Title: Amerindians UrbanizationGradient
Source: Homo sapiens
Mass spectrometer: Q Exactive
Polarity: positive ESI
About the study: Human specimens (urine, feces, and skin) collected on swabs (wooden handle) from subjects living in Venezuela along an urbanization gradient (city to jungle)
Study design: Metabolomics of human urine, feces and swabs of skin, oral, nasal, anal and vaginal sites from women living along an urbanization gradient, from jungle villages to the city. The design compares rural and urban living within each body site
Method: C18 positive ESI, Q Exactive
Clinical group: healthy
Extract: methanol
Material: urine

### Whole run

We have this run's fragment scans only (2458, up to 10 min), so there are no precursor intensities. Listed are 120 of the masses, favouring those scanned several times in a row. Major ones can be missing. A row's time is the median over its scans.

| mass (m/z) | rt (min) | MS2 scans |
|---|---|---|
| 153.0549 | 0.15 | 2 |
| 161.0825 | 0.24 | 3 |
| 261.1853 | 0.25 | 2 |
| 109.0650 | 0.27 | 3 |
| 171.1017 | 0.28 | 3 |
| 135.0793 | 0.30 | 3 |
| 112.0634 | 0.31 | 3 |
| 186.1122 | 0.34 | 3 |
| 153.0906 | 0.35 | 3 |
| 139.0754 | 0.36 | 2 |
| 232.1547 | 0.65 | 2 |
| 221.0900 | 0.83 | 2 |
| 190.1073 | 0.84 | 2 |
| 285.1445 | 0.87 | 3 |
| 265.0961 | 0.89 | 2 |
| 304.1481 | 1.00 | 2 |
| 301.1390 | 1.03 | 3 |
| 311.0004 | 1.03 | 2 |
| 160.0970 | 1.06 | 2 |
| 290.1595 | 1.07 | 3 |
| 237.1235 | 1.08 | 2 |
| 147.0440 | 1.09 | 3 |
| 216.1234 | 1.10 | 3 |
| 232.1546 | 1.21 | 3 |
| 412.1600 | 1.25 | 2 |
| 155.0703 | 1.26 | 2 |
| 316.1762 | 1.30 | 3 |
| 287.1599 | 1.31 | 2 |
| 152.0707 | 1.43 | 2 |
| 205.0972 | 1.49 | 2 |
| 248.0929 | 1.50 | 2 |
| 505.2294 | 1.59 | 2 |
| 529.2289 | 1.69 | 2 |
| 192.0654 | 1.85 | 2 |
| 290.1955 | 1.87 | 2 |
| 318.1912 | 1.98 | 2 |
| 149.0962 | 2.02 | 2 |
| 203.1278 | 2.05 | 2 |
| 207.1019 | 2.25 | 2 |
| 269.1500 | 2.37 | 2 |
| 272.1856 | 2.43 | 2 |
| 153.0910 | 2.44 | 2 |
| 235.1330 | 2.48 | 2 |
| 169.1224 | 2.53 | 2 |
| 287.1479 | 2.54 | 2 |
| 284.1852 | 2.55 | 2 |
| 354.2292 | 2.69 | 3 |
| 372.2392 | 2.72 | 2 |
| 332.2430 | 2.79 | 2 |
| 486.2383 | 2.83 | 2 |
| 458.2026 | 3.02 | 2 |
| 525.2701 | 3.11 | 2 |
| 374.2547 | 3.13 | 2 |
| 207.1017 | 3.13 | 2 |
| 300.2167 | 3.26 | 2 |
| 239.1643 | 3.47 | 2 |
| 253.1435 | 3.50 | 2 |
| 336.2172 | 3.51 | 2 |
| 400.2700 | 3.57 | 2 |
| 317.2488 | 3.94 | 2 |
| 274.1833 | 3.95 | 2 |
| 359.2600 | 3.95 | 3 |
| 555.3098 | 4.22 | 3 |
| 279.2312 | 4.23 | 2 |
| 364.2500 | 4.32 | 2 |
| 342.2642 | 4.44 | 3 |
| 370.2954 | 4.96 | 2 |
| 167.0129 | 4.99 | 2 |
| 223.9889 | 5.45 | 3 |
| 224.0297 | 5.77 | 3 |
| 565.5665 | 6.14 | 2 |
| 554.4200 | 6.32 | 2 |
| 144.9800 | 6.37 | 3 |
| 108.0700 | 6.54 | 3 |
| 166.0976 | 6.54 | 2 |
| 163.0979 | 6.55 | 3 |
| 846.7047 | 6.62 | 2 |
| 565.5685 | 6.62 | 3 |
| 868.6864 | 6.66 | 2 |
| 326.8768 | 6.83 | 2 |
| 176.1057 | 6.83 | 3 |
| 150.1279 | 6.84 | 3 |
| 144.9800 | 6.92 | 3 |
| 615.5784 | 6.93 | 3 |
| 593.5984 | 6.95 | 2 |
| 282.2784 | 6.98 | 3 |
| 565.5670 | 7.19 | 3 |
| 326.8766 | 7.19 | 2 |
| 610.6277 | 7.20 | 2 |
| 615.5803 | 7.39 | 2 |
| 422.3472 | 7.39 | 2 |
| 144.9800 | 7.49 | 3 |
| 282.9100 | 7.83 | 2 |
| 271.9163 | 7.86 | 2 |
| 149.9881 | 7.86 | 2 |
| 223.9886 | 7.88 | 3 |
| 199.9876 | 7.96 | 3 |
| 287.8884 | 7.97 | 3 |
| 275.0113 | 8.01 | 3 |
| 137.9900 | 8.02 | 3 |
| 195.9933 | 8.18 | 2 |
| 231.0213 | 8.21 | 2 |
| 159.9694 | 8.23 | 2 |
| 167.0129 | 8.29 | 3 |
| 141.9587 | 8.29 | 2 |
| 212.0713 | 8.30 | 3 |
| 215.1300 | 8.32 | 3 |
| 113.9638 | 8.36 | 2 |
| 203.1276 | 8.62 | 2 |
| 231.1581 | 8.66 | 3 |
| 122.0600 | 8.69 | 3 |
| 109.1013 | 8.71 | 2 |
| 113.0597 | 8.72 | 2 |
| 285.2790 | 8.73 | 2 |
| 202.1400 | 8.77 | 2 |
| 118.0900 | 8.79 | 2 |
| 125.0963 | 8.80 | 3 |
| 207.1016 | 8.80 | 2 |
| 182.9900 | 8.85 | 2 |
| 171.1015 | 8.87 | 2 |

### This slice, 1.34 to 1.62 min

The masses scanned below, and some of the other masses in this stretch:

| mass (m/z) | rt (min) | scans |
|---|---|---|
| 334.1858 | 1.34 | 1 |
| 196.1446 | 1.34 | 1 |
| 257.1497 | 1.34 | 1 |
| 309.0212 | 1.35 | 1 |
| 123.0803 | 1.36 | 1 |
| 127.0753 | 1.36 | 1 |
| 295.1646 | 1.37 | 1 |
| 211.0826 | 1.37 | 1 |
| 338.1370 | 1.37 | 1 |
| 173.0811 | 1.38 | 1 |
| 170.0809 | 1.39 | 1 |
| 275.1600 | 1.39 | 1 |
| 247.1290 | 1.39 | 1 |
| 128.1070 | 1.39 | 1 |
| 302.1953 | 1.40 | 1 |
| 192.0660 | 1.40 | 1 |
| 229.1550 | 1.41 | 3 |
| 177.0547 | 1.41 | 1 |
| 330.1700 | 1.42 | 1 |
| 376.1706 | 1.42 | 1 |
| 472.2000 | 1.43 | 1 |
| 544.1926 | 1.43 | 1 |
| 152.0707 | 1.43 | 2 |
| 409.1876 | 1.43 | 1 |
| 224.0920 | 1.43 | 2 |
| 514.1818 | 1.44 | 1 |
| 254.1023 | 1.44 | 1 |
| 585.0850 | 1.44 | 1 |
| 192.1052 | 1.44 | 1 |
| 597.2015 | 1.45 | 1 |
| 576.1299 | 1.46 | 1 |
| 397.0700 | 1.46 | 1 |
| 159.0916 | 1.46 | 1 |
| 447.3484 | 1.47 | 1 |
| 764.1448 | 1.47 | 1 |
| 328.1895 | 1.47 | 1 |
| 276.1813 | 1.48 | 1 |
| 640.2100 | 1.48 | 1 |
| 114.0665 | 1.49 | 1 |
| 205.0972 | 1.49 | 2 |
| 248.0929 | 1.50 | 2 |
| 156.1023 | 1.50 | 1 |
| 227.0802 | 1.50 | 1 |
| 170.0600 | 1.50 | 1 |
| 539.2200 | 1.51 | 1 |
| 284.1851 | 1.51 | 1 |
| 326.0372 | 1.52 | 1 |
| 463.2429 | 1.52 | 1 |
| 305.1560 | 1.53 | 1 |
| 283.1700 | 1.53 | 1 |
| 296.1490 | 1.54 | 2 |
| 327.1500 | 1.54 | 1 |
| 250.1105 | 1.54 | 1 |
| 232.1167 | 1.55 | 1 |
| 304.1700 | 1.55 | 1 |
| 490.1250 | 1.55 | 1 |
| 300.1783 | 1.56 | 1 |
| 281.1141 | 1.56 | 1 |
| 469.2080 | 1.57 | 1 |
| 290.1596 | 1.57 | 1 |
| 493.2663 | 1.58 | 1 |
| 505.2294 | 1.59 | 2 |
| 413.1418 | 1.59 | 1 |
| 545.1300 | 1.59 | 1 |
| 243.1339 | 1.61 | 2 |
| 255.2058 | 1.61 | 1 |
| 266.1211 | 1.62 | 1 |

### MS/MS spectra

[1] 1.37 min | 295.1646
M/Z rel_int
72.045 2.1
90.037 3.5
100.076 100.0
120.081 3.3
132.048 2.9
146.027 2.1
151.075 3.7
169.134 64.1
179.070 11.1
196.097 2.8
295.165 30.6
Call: Likely formula C15H22N2O4 ([M+H]+, ion C15H23N2O4+).
Peaks: 100.076 C5H10NO+; 169.134 C9H17N2O+; 179.070 C10H11O3+; 295.165 C15H23N2O4+ precursor

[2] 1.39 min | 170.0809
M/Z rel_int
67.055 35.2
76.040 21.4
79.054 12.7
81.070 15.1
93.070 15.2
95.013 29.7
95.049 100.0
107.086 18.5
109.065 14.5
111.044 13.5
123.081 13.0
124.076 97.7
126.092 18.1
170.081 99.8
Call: Likely formula C8H11NO3 ([M+H]+, ion C8H12NO3+).
Structure candidates for C8H11NO3 [M+H]+, most likely first: 2-[[(2E,4E)-hexa-2,4-dienoyl]amino]acetic acid, CC=CC=CC(=O)NCC(=O)O (in silico) 0.15; other 0.85
Peaks: 67.055 C5H7+; 76.040 C2H6NO2+ (loss of C6H6O); 79.054 C6H7+ (loss of C2H5NO3); 81.070 C6H9+ (loss of C2H3NO3); 93.070 C7H9+ (loss of CH3NO3); 95.013 C5H3O2+ (loss of C3H9NO); 95.049 C6H7O+ (loss of C2H5NO2); 109.065 C7H9O+ (loss of CH3NO2); 111.044 C6H7O2+ (loss of C2H5NO); 124.076 C7H10NO+ (loss of CH2O2); 126.092 C7H12NO+ (loss of CO2); 170.081 C8H12NO3+ precursor

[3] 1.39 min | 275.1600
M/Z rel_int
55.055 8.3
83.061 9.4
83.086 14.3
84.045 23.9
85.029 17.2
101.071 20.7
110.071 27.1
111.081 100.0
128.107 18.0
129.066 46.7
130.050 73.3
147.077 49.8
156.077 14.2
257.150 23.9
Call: Likely formula C12H22N2O5 ([M+H]+, ion C12H23N2O5+). Likely class: Carboxylic acids and derivatives.
Peaks: 55.055 C4H7+; 83.061 C4H7N2+; 83.086 C6H11+; 84.045 C4H6NO+; 85.029 C4H5O2+; 101.071 C4H9N2O+; 111.081 C7H11O+; 128.107 C7H14NO+; 129.066 C5H9N2O2+; 130.050 C5H8NO3+; 147.077 C5H11N2O3+; 257.150 C12H21N2O4+ (loss of H2O)

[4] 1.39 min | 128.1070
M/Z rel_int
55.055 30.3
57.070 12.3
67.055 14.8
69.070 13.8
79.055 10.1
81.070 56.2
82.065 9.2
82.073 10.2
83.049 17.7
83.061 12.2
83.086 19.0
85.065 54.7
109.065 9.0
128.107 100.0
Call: Likely formula C7H13NO ([M+H]+, ion C7H14NO+).
Structure candidates for C7H13NO [M+H]+, most likely first: 3-quinuclidinol, OC1CN2CCC1CC2 0.11; 1-amino-5-methylhex-4-en-3-one, CC(C)=CC(=O)CCN 0.03; other 0.86
Peaks: 55.055 C4H7+ (loss of C3H7NO); 57.070 C4H9+ (loss of C3H5NO); 67.055 C5H7+ (loss of C2H7NO); 69.070 C5H9+ (loss of C2H5NO); 79.055 C6H7+; 81.070 C6H9+ (loss of CH5NO); 82.065 C5H8N+ (loss of C2H6O); 83.049 C5H7O+ (loss of C2H7N); 83.086 C6H11+ (loss of CH3NO); 85.065 C5H9O+ (loss of C2H5N); 128.107 C7H14NO+ precursor

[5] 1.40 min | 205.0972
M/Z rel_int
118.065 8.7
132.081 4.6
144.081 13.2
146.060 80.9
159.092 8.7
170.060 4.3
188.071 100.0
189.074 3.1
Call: [M+H]+, C11H12N2O2, c1(CC(N)C(=O)O)c[nH]c2ccccc12, Tryptophan [level 2] The isomer O=C(O)CNCc1c[nH]c2ccccc12 fits about as well. Belongs to Organoheterocyclic compounds > Indoles and derivatives.
Peaks: 118.065 C8H8N+ (loss of C3H5NO2); 132.081 C9H10N+ (loss of C2H3NO2); 144.081 C10H10N+ (loss of CH3NO2); 146.060 C9H8NO+ (loss of C2H5NO); 159.092 C10H11N2+ (loss of CH2O2); 170.060 C11H8NO+ (loss of H2O + NH3); 188.071 C11H10NO2+ (loss of NH3)

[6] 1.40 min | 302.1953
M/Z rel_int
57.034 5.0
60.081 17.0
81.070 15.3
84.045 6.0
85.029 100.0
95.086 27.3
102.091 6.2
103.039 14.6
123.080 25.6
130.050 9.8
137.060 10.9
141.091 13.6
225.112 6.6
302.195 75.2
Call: Lipid: CAR 8:1;O (C15H27NO5, [M+H]+). Only the carbons, unsaturation and extra oxygens of the chain are known.
Peaks: 57.034 C3H5O+; 60.081 C3H10N+; 81.070 C6H9+; 84.045 C4H6NO+; 85.029 C4H5O2+; 95.086 C7H11+; 102.091 C5H12NO+; 103.039 C4H7O3+; 123.080 C8H11O+; 130.050 C5H8NO3+; 137.060 C8H9O2+; 141.091 C8H13O2+; 225.112 C12H17O4+; 302.195 C15H28NO5+ precursor

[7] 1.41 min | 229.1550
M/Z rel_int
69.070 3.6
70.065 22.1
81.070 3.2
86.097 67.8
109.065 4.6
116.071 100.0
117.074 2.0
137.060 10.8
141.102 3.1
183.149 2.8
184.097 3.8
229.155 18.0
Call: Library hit: H-Ile-Pro-OH; C11H20N2O3; [M+H]+; C(=O)(O)C1CCCN1C(=O)C(N)C(C)CC. Stereochemistry is not determined. Compound class: Organic acids and derivatives / Carboxylic acids and derivatives.
Peaks: 69.070 C5H9+; 70.065 C4H8N+; 86.097 C5H12N+; 116.071 C5H10NO2+; 229.155 C11H21N2O3+ precursor

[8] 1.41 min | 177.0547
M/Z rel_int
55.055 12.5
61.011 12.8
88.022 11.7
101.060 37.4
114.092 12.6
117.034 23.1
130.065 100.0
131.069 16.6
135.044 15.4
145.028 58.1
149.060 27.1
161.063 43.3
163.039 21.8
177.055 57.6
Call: Tentative composition C10H9O3+.

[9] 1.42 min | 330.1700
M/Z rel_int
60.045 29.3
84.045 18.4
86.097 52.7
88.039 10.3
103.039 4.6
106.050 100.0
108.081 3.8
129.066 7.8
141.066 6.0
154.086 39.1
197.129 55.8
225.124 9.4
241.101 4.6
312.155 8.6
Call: Small ions: 141.066 C6H9N2O2+, 129.066 C5H9N2O2+, 106.050 C3H8NO3+, 88.039 C3H6NO2+, 86.097 C5H12N+, 84.045 C4H6NO+, 60.045 C2H6NO+. Commonly read as 86.097 (leucine or isoleucine immonium), 84.045 (glutamate or glutamine fragment), though other structures fit.

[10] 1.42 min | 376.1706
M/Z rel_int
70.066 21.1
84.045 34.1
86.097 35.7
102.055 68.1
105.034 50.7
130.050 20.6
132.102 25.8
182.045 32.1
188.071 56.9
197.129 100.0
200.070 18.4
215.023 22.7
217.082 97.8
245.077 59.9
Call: Likely formula C15H25N3O8 ([M+H]+, ion C15H26N3O8+). Likely class: Polypeptides.
Peaks: 70.066 C4H8N+; 84.045 C4H6NO+; 86.097 C5H12N+; 102.055 C4H8NO2+; 105.034 C7H5O+; 130.050 C5H8NO3+; 132.102 C6H14NO2+; 182.045 C8H8NO4+; 188.071 C11H10NO2+; 197.129 C10H17N2O2+; 200.070 C12H10NO2+; 217.082 C8H13N2O5+; 245.077 C9H13N2O6+

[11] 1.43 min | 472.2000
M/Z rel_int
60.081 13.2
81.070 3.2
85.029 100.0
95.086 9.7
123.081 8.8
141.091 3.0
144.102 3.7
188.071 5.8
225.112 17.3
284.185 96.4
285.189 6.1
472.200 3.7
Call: Candidate ion formulas, none certain: C22H34NO8S+ 0.36. Small ions: 95.086 C7H11+, 85.029 C4H5O2+, 60.081 C3H10N+. Commonly read as 85.029 (the acylcarnitine marker), though other structures fit.

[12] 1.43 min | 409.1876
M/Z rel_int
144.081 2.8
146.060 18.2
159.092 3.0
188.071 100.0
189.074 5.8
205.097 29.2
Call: Elutes with scan 5, and together they fit one molecule, C11H12N2O2, as [M+H]+ there and [2M+H]+ here. So this ion is probably C22H25N4O4+.
Peaks: 146.060 C9H8NO+; 188.071 C11H10NO2+; 205.097 C11H13N2O2+

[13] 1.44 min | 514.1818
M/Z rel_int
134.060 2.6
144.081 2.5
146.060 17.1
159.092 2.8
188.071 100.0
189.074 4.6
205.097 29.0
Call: Candidate ion formulas, none certain: C25H28N3O9+ 0.10.

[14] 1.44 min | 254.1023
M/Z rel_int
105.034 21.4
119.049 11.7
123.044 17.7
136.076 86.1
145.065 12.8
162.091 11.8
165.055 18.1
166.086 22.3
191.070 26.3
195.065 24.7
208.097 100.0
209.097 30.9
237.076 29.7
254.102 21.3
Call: Likely formula C12H15NO5 ([M+H]+, ion C12H16NO5+). Likely class: Carboxylic acids and derivatives.
Peaks: 105.034 C7H5O+; 119.049 C8H7O+; 123.044 C7H7O2+; 136.076 C8H10NO+; 145.065 C10H9O+; 162.091 C10H12NO+ (loss of C2H4O4); 165.055 C9H9O3+ (loss of C3H7NO2); 166.086 C9H12NO2+ (loss of C3H4O3); 191.070 C11H11O3+ (loss of CH5NO2); 195.065 C10H11O4+ (loss of C2H5NO); 208.097 C11H14NO3+ (loss of CH2O2); 237.076 C12H13O5+ (loss of NH3); 254.102 C12H16NO5+ precursor

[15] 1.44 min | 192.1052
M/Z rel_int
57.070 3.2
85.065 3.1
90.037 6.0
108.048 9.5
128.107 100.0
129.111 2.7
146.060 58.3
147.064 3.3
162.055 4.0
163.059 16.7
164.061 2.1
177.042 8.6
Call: Tentative composition C8H18NO2S+.
Peaks: 90.037 C3H8NS+; 108.048 C3H10NOS+ (loss of C5H8O); 128.107 C7H14NO+ (loss of CH4OS)

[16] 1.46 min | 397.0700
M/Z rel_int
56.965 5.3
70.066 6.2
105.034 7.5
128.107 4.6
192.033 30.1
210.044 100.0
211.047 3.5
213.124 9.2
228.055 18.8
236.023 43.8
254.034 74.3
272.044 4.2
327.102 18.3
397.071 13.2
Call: Candidate ion formulas, none certain: C16H17N2O8S+ 0.53. Top candidate: [M+H]+ of C16H16N2O8S. Assuming C16H17N2O8S+: peaks explained: 254.034 C7H12NO7S+, 236.023 C7H10NO6S+, 210.044 C6H12NO5S+, 192.033 C6H10NO4S+, 105.034 C7H5O+, 70.066 C4H8N+.

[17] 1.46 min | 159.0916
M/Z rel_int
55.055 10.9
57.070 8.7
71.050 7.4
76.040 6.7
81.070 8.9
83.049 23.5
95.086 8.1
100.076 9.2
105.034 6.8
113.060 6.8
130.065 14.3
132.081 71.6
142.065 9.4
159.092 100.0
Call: Likely formula C10H10N2 ([M+H]+, ion C10H11N2+).
Peaks: 55.055 C4H7+; 81.070 C6H9+ (loss of C4H2N2); 130.065 C9H8N+ (loss of CH3N); 132.081 C9H10N+ (loss of HCN); 142.065 C10H8N+ (loss of NH3); 159.092 C10H11N2+ precursor

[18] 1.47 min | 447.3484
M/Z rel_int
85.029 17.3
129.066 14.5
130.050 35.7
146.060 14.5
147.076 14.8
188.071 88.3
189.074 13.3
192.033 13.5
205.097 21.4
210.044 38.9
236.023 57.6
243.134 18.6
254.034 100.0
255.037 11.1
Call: Tentative composition C28H47O4+. This spectrum alone may not be enough to confirm it. Some main peaks are unassigned, so the spectrum may be mixed.

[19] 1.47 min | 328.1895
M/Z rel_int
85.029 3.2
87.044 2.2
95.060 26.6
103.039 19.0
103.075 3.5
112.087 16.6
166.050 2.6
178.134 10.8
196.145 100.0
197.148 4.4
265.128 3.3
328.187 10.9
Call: Small ions: 103.039 C4H7O3+, 95.060 C5H7N2+.

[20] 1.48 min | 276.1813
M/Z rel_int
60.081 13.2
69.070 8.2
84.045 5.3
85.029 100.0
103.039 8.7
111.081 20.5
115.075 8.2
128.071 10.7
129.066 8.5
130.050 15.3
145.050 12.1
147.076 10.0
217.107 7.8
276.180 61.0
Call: CAR 6:0;O, C13H25NO5, [M+H]+; acylcarnitine by its class-specific fragments.
Peaks: 60.081 C3H10N+; 69.070 C5H9+; 84.045 C4H6NO+; 85.029 C4H5O2+; 103.039 C4H7O3+; 111.081 C7H11O+; 115.075 C6H11O2+; 128.071 C6H10NO2+; 130.050 C5H8NO3+; 145.050 C6H9O4+; 217.107 C10H17O5+ (loss of C3H9N); 276.180 C13H26NO5+ precursor

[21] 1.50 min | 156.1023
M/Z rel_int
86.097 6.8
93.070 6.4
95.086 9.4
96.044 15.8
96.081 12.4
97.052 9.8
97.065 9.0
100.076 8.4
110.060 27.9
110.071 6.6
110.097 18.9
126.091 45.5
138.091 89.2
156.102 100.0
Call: The ion is C8H14NO2+.
Peaks: 86.097 C5H12N+ (loss of C3H2O2); 93.070 C7H9+ (loss of CH5NO2); 95.086 C7H11+ (loss of CH3NO2); 96.044 C5H6NO+ (loss of C3H8O); 96.081 C6H10N+ (loss of C2H4O2); 97.065 C6H9O+ (loss of C2H5NO); 100.076 C5H10NO+ (loss of C3H4O); 110.060 C6H8NO+ (loss of C2H6O); 110.097 C7H12N+ (loss of CH2O2); 126.091 C7H12NO+ (loss of CH2O); 138.091 C8H12NO+ (loss of H2O); 156.102 C8H14NO2+ precursor

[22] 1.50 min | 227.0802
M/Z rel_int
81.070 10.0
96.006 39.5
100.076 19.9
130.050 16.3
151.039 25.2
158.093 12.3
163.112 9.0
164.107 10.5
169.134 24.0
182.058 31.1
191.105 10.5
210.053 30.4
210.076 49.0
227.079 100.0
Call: [M+Na]+ of C11H12N2O2; a weak lead is Tryptophan, NC(Cc1c[nH]c2ccccc12)C(=O)O or something close to it. This scan alone may not settle the call.
Structure candidates for C11H12N2O2 [M+Na]+, most likely first: Tryptophan, NC(Cc1c[nH]c2ccccc12)C(=O)O 0.32; other 0.68
Peaks: 81.070 C6H9+; 96.006 C2H3NNaO2+; 100.076 C5H10NO+; 130.050 C6H7N2Na+•; 151.039 C9H6NNa+•; 182.058 C10H9NNaO+ (loss of CH3NO); 210.053 C11H9NNaO2+ (loss of NH3); 210.076 C11H11N2NaO+•; 227.079 C11H12N2NaO2+ precursor

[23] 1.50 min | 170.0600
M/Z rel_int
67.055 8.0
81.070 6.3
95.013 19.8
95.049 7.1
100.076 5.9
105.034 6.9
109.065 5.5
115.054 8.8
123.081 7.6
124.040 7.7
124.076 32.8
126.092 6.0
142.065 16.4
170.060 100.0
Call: Tentative composition C11H8NO+.

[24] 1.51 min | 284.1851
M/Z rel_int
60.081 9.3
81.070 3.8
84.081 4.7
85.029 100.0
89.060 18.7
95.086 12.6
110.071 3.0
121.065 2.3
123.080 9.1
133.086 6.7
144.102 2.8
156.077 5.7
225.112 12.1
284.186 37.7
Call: Lipid: CAR 8:2 (C15H25NO4, [M+H]+). The chain is known only by its carbons and double bonds.
Peaks: 60.081 C3H10N+; 84.081 C5H10N+; 85.029 C4H5O2+; 95.086 C7H11+; 123.080 C8H11O+; 225.112 C12H17O4+ (loss of C3H9N); 284.186 C15H26NO4+ precursor

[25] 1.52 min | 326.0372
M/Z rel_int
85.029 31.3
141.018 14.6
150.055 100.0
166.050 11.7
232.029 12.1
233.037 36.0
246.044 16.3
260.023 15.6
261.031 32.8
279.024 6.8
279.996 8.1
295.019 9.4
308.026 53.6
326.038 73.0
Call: [M+H]+ of C11H11N5O3S2, probably Urothion, CSc1c(C(O)CO)sc2nc3nc(N)[nH]c(=O)c3nc12.
Structure candidates for C11H11N5O3S2 [M+H]+, most likely first: Urothion, CSc1c(C(O)CO)sc2nc3nc(N)[nH]c(=O)c3nc12 0.76; other 0.24
Peaks: 85.029 C4H5O2+; 150.055 C8H8NO2+; 166.050 C8H8NO3+; 232.029 C9H6N5OS+ (loss of C2H6O2S); 233.037 C9H7N5OS+•; 246.044 C10H8N5OS+ (loss of CH4O2S); 260.023 C10H6N5O2S+; 261.031 C10H7N5O2S+•; 279.996 C9H6N5O2S2+ (loss of C2H6O); 308.026 C11H10N5O2S2+ (loss of H2O); 326.038 C11H12N5O3S2+ precursor

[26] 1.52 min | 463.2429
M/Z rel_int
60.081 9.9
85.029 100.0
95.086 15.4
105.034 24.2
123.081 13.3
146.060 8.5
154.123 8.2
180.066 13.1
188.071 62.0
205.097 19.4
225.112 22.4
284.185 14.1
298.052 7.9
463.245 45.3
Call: Candidate ion formulas, none certain: C24H35N2O7+ 0.13. Small ions: 95.086 C7H11+, 85.029 C4H5O2+, 60.081 C3H10N+. Commonly read as 85.029 (the acylcarnitine marker), though other structures fit.

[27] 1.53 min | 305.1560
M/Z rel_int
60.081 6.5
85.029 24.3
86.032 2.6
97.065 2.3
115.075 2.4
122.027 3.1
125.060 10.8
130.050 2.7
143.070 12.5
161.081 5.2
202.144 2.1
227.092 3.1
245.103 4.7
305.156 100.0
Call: Tentative composition C12H26NaO7+. Another ion of the same compound would help confirm this.
Peaks: 85.029 C4H5O2+; 97.065 C6H9O+; 115.075 C6H11O2+; 125.060 C7H9O2+; 143.070 C7H11O3+; 161.081 C7H13O4+; 305.156 C12H26NaO7+ precursor

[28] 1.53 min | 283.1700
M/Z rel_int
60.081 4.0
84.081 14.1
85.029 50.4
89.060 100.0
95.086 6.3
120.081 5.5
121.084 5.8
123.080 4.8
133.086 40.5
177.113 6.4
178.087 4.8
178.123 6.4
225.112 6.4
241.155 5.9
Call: Small ions: 120.081 C8H10N+, 95.086 C7H11+, 89.060 C4H9O2+, 85.029 C4H5O2+, 84.081 C5H10N+. Commonly read as 89.060 (polyethylene glycol unit), 85.029 (the acylcarnitine marker), though other structures fit.

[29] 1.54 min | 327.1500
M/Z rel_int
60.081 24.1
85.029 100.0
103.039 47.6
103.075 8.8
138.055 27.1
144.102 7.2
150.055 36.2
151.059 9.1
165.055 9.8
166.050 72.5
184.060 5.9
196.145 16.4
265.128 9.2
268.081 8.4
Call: Small ions: 103.039 C4H7O3+, 85.029 C4H5O2+, 60.081 C3H10N+. Commonly read as 85.029 (the acylcarnitine marker), though other structures fit.

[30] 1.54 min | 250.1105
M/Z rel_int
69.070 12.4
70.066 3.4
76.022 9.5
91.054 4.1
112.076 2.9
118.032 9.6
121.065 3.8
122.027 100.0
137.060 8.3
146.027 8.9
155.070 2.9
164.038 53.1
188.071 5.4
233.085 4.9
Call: Tentative composition C10H20NO4S+. Likely class: Carboxylic acids and derivatives.
Structure candidates for C10H19NO4S [M+H]+, most likely first: N-acetylfelinine*, CC(=O)NC(CSC(C)(C)CCO)C(=O)O 0.12; other 0.88
Peaks: 69.070 C5H9+; 76.022 C2H6NS+; 91.054 C7H7+; 118.032 C4H8NOS+; 122.027 C3H8NO2S+; 137.060 C8H9O2+; 146.027 C5H8NO2S+; 164.038 C5H10NO3S+ (loss of C5H10O); 233.085 C10H17O4S+ (loss of NH3)

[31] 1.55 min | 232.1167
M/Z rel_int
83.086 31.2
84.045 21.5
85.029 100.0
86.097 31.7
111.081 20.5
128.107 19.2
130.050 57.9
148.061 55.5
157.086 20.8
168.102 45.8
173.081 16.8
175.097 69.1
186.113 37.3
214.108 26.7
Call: Likely formula C10H17NO5 ([M+H]+, ion C10H18NO5+). This scan alone may not settle the call.
Peaks: 83.086 C6H11+; 84.045 C4H6NO+; 85.029 C4H5O2+; 86.097 C5H12N+; 111.081 C7H11O+; 128.107 C7H14NO+; 130.050 C5H8NO3+; 148.061 C5H10NO4+ (loss of C5H8O); 157.086 C8H13O3+ (loss of C2H5NO2); 168.102 C9H14NO2+ (loss of CH2O2 + H2O); 173.081 C8H13O4+ (loss of C2H5NO); 175.097 C8H15O4+ (loss of C2H3NO); 186.113 C9H16NO3+ (loss of CH2O2); 214.108 C10H16NO4+ (loss of H2O)

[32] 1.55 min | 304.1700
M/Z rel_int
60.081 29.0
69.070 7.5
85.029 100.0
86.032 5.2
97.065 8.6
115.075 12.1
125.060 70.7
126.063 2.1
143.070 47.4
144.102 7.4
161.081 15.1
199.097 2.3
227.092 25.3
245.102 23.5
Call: Small ions: 85.029 C4H5O2+, 69.070 C5H9+, 60.081 C3H10N+. Commonly read as 85.029 (the acylcarnitine marker), though other structures fit.

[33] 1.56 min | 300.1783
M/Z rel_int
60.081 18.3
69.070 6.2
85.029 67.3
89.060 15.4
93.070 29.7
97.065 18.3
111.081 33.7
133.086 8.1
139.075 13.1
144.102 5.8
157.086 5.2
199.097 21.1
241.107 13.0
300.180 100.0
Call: The ion is C15H26NO5+. Likely class: Fatty Acyls.
Peaks: 60.081 C3H10N+; 69.070 C5H9+; 85.029 C4H5O2+; 89.060 C4H9O2+; 93.070 C7H9+; 97.065 C6H9O+; 111.081 C7H11O+; 133.086 C6H13O3+; 139.075 C8H11O2+; 144.102 C7H14NO2+; 157.086 C8H13O3+; 199.097 C10H15O4+; 241.107 C12H17O5+ (loss of C3H9N); 300.180 C15H26NO5+ precursor

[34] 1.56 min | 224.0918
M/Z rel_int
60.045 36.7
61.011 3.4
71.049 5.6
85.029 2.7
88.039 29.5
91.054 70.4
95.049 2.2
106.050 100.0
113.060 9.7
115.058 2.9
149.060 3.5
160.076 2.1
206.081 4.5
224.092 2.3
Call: Likely formula C11H13NO4 ([M+H]+, ion C11H14NO4+). Likely class: Carboxylic acids and derivatives.
Structure candidates for C11H13NO4 [M+H]+, most likely first: phenylacetylserine, O=C(Cc1ccccc1)NC(CO)C(=O)O 0.22; other 0.78
Peaks: 60.045 C2H6NO+; 71.049 C4H7O+; 88.039 C3H6NO2+; 91.054 C7H7+; 106.050 C3H8NO3+; 113.060 C6H9O2+; 206.081 C11H12NO3+ (loss of H2O); 224.092 C11H14NO4+ precursor

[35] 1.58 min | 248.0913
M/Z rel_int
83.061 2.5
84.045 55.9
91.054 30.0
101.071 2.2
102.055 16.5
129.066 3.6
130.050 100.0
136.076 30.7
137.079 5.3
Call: [M+H-H2O]+ of C13H15NO5; a weak lead is N-Phenylacetylglutamic acid, O=C(O)CCC(NC(=O)Cc1ccccc1)C(=O)O or something close to it. Likely class: Carboxylic acids and derivatives.
Structure candidates for C13H15NO5 [M+H-H2O]+, most likely first: N-Phenylacetylglutamic acid, O=C(O)CCC(NC(=O)Cc1ccccc1)C(=O)O 0.45; other 0.55
Peaks: 84.045 C4H6NO+; 91.054 C7H7+; 102.055 C4H8NO2+; 130.050 C5H8NO3+; 136.076 C8H10NO+

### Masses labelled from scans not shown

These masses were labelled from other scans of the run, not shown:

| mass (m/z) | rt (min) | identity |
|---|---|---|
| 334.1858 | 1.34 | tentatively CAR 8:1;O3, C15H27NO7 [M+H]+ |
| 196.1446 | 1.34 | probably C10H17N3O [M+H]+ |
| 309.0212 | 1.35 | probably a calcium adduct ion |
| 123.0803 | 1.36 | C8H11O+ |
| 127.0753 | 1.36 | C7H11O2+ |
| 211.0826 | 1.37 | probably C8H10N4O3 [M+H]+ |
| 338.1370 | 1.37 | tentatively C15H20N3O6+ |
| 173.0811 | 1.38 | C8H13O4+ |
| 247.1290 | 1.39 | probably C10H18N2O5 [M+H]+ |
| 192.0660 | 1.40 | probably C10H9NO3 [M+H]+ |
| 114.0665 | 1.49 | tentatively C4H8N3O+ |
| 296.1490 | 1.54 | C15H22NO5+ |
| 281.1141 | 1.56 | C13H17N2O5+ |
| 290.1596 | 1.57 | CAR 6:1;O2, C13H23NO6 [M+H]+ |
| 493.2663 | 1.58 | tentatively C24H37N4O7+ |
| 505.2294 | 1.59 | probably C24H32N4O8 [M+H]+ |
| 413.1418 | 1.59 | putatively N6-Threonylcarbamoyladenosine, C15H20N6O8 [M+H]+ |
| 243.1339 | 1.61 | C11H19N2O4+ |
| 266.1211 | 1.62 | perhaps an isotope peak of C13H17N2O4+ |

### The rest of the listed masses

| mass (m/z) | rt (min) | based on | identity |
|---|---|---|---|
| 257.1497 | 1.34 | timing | probably [M+H-H2O]+ of the molecule that gives 275.1600 (C12H22N2O5) |
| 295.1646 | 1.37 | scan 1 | probably C15H22N2O4 [M+H]+ |
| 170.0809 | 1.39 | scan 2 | probably C8H11NO3 [M+H]+ |
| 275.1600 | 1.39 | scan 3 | probably C12H22N2O5 [M+H]+ |
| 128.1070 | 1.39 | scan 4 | probably C7H13NO [M+H]+ |
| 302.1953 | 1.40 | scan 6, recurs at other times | CAR 8:1;O, C15H27NO5 [M+H]+ (perhaps background, or a peak's tail) |
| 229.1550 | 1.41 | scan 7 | putatively H-Ile-Pro-OH or an isomer, C11H20N2O3 [M+H]+ |
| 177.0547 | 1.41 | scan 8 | tentatively C10H9O3+ |
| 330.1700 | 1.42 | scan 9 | unassigned |
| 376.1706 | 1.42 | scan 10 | probably C15H25N3O8 [M+H]+ |
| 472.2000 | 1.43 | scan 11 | unassigned |
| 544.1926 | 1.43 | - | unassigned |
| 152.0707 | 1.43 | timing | probably [M+H-H2O]+ of the molecule that gives 170.0809 (C8H11NO3) |
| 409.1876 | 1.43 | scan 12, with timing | probably [2M+H]+ of the molecule that gives 205.0972 (putatively Tryptophan or an isomer) |
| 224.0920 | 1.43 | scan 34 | probably C11H13NO4 [M+H]+ |
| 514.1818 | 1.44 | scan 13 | unassigned |
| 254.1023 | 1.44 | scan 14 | probably C12H15NO5 [M+H]+ |
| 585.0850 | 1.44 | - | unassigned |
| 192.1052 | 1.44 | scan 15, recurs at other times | tentatively C8H18NO2S+ (perhaps background, or a peak's tail) |
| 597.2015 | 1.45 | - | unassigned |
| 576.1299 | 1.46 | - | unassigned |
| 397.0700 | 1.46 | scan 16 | unassigned |
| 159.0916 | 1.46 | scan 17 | probably C10H10N2 [M+H]+ |
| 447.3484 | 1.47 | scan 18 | tentatively C28H47O4+ (the spectrum may be mixed) |
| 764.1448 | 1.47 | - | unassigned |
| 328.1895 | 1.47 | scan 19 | unassigned |
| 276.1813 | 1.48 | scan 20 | CAR 6:0;O, C13H25NO5 [M+H]+ |
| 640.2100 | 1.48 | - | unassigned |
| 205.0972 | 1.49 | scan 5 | putatively Tryptophan or an isomer, C11H12N2O2 [M+H]+ |
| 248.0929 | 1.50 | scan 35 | tentatively N-Phenylacetylglutamic acid or an isomer, C13H15NO5 [M+H-H2O]+ |
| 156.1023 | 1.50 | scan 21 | C8H14NO2+ |
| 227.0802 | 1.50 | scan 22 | tentatively Tryptophan or an isomer, C11H12N2O2 [M+Na]+ |
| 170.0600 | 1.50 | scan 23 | tentatively C11H8NO+ |
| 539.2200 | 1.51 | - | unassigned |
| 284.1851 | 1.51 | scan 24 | CAR 8:2, C15H25NO4 [M+H]+ |
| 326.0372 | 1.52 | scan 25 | likely Urothion, C11H11N5O3S2 [M+H]+ |
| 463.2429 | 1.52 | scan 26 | unassigned |
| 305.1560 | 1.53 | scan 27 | tentatively C12H26NaO7+ |
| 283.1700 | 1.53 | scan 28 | unassigned |
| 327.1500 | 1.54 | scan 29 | unassigned |
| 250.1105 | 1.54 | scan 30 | tentatively C10H20NO4S+ |
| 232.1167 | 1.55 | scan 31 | probably C10H17NO5 [M+H]+ |
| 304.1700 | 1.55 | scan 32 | unassigned |
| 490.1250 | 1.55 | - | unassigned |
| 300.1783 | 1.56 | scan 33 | C15H26NO5+ |
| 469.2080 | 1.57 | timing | probably [M+H-2H2O]+ of the molecule that gives 505.2294 (C24H32N4O8) |
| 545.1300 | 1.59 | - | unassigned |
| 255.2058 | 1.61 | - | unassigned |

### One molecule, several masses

- At 1.39 min, 2 masses probably come from one molecule, C8H11NO3: 170.0809 [M+H]+ and 152.0707 [M+H-H2O]+.
- At 1.39 min, 2 masses probably come from one molecule, C12H22N2O5: 275.1600 [M+H]+ and 257.1497 [M+H-H2O]+.
- At 1.49 min, 2 masses probably come from one molecule, putatively Tryptophan or an isomer (C11H12N2O2): 205.0972 [M+H]+ and 409.1876 [2M+H]+.
- At 1.59 min, 2 masses probably come from one molecule, C24H32N4O8: 505.2294 [M+H]+ and 469.2080 [M+H-2H2O]+.